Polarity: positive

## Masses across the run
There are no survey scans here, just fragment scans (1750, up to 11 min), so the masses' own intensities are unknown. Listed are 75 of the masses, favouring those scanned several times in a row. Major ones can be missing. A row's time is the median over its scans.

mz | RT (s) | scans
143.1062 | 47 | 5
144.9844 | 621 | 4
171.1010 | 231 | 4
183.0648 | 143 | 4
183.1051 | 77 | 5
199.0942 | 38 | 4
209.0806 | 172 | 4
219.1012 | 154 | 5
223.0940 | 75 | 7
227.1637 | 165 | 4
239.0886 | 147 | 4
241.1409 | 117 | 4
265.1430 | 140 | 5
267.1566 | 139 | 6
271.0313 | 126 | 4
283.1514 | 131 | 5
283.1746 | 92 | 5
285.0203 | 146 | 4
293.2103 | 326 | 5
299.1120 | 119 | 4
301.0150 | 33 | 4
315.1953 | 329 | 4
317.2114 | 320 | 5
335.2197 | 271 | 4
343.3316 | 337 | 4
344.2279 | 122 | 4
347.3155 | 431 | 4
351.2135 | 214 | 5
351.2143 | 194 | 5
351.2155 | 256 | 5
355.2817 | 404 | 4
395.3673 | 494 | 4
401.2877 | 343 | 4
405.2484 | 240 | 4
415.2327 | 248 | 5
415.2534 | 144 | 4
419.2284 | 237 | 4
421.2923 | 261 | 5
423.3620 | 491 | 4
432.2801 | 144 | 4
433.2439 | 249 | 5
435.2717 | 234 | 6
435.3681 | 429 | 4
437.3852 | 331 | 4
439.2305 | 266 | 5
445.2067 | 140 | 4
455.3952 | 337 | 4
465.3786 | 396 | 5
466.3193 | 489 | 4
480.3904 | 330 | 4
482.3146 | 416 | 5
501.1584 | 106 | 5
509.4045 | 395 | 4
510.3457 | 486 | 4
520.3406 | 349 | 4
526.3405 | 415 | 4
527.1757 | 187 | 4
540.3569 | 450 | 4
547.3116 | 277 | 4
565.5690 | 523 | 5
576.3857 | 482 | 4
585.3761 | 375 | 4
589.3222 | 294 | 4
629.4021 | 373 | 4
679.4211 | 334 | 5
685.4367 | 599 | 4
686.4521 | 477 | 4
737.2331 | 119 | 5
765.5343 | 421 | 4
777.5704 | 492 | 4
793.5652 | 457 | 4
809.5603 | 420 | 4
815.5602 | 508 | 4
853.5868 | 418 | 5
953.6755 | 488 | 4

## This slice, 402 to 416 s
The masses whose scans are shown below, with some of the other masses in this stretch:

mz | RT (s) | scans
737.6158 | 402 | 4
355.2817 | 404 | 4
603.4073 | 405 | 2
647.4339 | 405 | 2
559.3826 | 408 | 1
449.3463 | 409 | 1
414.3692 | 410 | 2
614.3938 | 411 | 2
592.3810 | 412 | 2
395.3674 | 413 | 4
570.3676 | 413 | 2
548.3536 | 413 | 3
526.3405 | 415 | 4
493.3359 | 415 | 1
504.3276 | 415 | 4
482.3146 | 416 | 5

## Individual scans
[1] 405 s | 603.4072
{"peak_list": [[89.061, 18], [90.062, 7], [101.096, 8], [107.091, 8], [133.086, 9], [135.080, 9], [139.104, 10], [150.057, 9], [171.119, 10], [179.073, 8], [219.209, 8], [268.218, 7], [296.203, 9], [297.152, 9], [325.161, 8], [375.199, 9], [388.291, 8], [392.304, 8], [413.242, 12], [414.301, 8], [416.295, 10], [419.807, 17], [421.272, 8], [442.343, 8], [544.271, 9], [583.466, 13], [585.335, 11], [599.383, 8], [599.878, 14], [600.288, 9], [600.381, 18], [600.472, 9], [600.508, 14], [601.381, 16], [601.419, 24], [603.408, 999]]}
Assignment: Tentative composition C30H60NaO10+. Another ion of the same compound would help confirm this.

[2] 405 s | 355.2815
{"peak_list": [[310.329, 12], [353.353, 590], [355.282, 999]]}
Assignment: Tentative composition C19H40NaO4+. Another ion of the same compound would help confirm this.

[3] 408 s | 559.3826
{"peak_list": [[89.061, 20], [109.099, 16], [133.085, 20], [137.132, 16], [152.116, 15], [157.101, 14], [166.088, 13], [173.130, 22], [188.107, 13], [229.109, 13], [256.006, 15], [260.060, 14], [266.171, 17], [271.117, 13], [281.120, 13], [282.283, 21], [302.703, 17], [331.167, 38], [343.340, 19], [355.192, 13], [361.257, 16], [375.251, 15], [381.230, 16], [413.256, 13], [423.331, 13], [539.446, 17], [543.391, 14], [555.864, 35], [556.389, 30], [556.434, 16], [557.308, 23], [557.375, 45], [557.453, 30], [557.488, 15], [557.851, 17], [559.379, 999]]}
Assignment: Tentative composition C28H56NaO9+. A better scan would help confirm this.

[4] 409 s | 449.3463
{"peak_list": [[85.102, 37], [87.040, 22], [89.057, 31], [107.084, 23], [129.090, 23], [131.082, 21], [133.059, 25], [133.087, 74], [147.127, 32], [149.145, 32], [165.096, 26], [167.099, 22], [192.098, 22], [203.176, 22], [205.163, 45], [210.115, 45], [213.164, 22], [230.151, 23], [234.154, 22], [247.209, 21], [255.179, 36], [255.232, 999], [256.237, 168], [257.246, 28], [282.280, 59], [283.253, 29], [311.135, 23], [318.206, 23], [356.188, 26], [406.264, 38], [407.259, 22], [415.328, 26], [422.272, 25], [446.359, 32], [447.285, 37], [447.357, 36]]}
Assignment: Tentative composition C24H49O7+.
Peak formulas, by exact mass: 255.232: C16H31O2+ loss of C8H18O5

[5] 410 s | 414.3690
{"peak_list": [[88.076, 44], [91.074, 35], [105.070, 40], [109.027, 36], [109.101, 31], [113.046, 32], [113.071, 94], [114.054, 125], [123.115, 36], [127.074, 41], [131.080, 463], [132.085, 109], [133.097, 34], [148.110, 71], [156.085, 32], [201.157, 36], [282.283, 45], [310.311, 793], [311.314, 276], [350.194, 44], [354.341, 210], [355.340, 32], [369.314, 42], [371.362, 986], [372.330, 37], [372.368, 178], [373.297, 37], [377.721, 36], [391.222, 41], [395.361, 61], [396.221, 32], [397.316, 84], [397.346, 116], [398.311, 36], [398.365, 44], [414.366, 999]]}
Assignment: Ion formula C23H48N3O3+; adduct and structure open. A better scan would help confirm this.
Possible structures for C23H47N3O3 [M+H]+ (probability): N-[2-[carbamoyl(2-hydroxyethyl)amino]ethyl]octadecanamide, CCCCCCCCCCCCCCCCCC(=O)NCCN(CCO)C(N)=O 0.11; other 0.89
Peak formulas, by exact mass: 414.366: precursor; 371.362: C22H47N2O2+ loss of HNCO; 310.311: C20H40NO+ loss of C3H8N2O2; 114.054: C5H8NO2+; 113.071: C5H9N2O+; 105.070: C8H9+; 88.076: C4H10NO+

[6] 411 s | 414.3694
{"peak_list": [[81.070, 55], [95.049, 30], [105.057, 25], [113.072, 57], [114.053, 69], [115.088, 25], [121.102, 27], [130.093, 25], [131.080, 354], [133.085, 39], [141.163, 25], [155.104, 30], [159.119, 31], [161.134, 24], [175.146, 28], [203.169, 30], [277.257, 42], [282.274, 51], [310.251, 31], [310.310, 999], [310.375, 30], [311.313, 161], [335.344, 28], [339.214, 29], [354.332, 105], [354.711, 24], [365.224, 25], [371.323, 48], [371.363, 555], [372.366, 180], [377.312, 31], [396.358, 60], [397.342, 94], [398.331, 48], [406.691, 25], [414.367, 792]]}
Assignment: Ion formula C23H48N3O3+; adduct and structure open. A better scan would help confirm this.
Possible structures for C23H47N3O3 [M+H]+ (probability): N-[2-[carbamoyl(2-hydroxyethyl)amino]ethyl]octadecanamide, CCCCCCCCCCCCCCCCCC(=O)NCCN(CCO)C(N)=O 0.11; other 0.89
Peak formulas, by exact mass: 414.367: precursor; 397.342: C23H45N2O3+ loss of NH3; 396.358: C23H46N3O2+ loss of H2O; 371.363: C22H47N2O2+ loss of HNCO; 310.310: C20H40NO+ loss of C3H8N2O2; 131.080: C5H11N2O2+; 81.070: C6H9+

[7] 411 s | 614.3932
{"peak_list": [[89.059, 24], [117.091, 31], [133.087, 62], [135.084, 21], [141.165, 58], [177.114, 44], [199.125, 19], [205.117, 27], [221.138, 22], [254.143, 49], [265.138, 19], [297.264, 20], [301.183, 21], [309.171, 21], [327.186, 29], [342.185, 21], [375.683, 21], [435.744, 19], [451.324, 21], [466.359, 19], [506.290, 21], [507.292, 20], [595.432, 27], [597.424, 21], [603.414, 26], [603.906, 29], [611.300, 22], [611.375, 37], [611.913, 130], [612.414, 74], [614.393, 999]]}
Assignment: Small ions: 117.091 C6H13O2+, 89.059 C4H9O2+. Often a marker: 89.059 (polyethylene glycol unit); isomers are possible. No formula scored well. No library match.

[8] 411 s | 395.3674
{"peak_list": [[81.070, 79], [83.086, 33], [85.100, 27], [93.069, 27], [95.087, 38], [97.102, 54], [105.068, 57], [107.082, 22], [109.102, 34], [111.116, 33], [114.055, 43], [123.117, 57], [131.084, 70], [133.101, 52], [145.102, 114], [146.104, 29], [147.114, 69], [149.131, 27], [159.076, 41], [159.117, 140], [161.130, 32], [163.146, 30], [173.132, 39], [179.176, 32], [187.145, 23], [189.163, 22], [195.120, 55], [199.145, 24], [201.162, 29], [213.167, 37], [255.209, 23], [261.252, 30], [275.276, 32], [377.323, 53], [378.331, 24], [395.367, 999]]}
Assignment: Ion formula C29H47+; adduct and structure open.

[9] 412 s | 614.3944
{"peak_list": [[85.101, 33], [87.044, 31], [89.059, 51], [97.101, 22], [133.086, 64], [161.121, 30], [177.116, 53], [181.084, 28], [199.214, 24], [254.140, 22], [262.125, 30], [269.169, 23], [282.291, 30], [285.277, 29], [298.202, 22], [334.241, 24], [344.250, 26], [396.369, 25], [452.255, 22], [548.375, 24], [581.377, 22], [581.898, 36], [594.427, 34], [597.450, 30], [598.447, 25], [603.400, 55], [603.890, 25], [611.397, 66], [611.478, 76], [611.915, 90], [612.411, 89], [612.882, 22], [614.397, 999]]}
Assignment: Small ions: 133.086 C6H13O3+, 97.101 C7H13+, 89.059 C4H9O2+, 87.044 C4H7O2+, 85.101 C6H13+. Often a marker: 133.086 (polyethylene glycol unit), 89.059 (polyethylene glycol unit); isomers are possible. No formula scored well. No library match.

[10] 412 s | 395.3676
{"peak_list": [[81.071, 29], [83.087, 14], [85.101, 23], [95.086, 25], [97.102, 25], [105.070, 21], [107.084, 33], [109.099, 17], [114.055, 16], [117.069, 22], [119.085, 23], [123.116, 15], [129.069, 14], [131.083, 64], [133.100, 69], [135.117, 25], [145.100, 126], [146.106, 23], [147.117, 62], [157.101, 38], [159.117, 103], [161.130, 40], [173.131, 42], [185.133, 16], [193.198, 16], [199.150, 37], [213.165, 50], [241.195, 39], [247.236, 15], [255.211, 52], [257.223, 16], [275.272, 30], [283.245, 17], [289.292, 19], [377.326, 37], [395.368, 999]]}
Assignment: Ion formula C29H47+; adduct and structure open. A better scan would help confirm this.

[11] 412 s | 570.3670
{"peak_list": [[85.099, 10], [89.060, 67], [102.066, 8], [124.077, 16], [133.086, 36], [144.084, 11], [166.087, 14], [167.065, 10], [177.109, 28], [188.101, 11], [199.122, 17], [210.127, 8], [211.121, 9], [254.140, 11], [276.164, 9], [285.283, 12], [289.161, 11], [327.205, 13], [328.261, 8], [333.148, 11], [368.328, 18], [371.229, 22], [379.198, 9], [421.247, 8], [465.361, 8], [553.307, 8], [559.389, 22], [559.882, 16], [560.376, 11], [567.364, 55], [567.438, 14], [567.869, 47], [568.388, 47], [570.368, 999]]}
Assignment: Small ions: 133.086 C6H13O3+, 102.066 C3H8N3O+, 89.060 C4H9O2+. Often a marker: 133.086 (polyethylene glycol unit), 89.060 (polyethylene glycol unit); isomers are possible. No formula scored well. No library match.

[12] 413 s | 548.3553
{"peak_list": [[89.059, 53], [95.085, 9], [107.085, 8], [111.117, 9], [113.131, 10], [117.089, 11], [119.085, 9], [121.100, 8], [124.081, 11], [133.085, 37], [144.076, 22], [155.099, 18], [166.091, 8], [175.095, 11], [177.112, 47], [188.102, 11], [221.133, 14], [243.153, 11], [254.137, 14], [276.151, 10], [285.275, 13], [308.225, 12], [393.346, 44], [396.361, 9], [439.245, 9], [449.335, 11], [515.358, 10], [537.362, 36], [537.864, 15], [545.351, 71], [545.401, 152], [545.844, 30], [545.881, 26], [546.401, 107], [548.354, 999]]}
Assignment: Small ions: 144.076 C5H10N3O2+, 121.100 C9H13+, 119.085 C9H11+, 111.117 C8H15+, 107.085 C8H11+, 89.059 C4H9O2+. Often a marker: 89.059 (polyethylene glycol unit); isomers are possible. No formula scored well. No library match.

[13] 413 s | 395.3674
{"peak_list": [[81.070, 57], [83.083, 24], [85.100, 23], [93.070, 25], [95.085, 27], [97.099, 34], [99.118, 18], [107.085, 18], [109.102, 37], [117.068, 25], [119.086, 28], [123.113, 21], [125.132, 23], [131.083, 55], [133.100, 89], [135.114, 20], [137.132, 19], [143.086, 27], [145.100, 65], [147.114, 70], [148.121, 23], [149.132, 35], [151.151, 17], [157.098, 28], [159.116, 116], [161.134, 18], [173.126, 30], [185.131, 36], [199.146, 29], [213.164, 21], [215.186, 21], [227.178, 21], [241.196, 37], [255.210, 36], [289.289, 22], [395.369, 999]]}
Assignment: Ion formula C29H47+; adduct and structure open. A better scan would help confirm this.

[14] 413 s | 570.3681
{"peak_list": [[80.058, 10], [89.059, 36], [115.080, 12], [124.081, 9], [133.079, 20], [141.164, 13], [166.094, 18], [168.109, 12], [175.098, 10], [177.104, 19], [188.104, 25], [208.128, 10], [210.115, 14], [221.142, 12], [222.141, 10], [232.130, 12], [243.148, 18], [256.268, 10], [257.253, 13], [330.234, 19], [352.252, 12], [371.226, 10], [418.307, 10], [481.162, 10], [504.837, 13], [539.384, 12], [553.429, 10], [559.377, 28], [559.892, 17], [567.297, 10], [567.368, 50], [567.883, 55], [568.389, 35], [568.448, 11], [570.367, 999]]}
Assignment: Small ions: 141.164 C10H21+, 89.059 C4H9O2+. Often a marker: 89.059 (polyethylene glycol unit); isomers are possible. No formula scored well. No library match.

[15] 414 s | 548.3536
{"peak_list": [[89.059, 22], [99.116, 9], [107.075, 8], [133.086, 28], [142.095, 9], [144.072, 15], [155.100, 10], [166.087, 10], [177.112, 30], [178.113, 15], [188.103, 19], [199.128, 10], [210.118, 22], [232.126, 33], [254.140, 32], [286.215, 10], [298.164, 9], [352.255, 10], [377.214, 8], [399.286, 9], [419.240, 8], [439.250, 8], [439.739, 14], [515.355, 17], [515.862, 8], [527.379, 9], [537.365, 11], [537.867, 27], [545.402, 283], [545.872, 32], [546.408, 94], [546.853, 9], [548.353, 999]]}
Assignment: Small ions: 133.086 C6H13O3+, 89.059 C4H9O2+. No formula scored well. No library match.

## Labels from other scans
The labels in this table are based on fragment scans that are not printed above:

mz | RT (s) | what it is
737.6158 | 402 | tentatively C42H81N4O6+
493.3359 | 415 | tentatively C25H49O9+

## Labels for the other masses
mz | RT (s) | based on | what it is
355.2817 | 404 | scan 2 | tentatively C19H40NaO4+
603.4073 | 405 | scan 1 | tentatively C30H60NaO10+
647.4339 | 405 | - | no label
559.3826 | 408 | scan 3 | tentatively C28H56NaO9+
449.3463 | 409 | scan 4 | tentatively C24H49O7+
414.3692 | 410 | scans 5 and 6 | probably C23H48N3O3+
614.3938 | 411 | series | probably a PEG-type polymer or detergent, in a series 44.026 Da apart in neutral mass
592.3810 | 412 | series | probably a PEG-type polymer or detergent, in a series 44.026 Da apart in neutral mass
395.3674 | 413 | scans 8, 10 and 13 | probably C29H47+
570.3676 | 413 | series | probably a PEG-type polymer or detergent, in a series 44.026 Da apart in neutral mass
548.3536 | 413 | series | probably a PEG-type polymer or detergent, in a series 44.026 Da apart in neutral mass
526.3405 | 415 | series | probably a PEG-type polymer or detergent, in a series 44.026 Da apart in neutral mass
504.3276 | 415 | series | probably a PEG-type polymer or detergent, in a series 44.026 Da apart in neutral mass
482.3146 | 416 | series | probably a PEG-type polymer or detergent, in a series 44.026 Da apart in neutral mass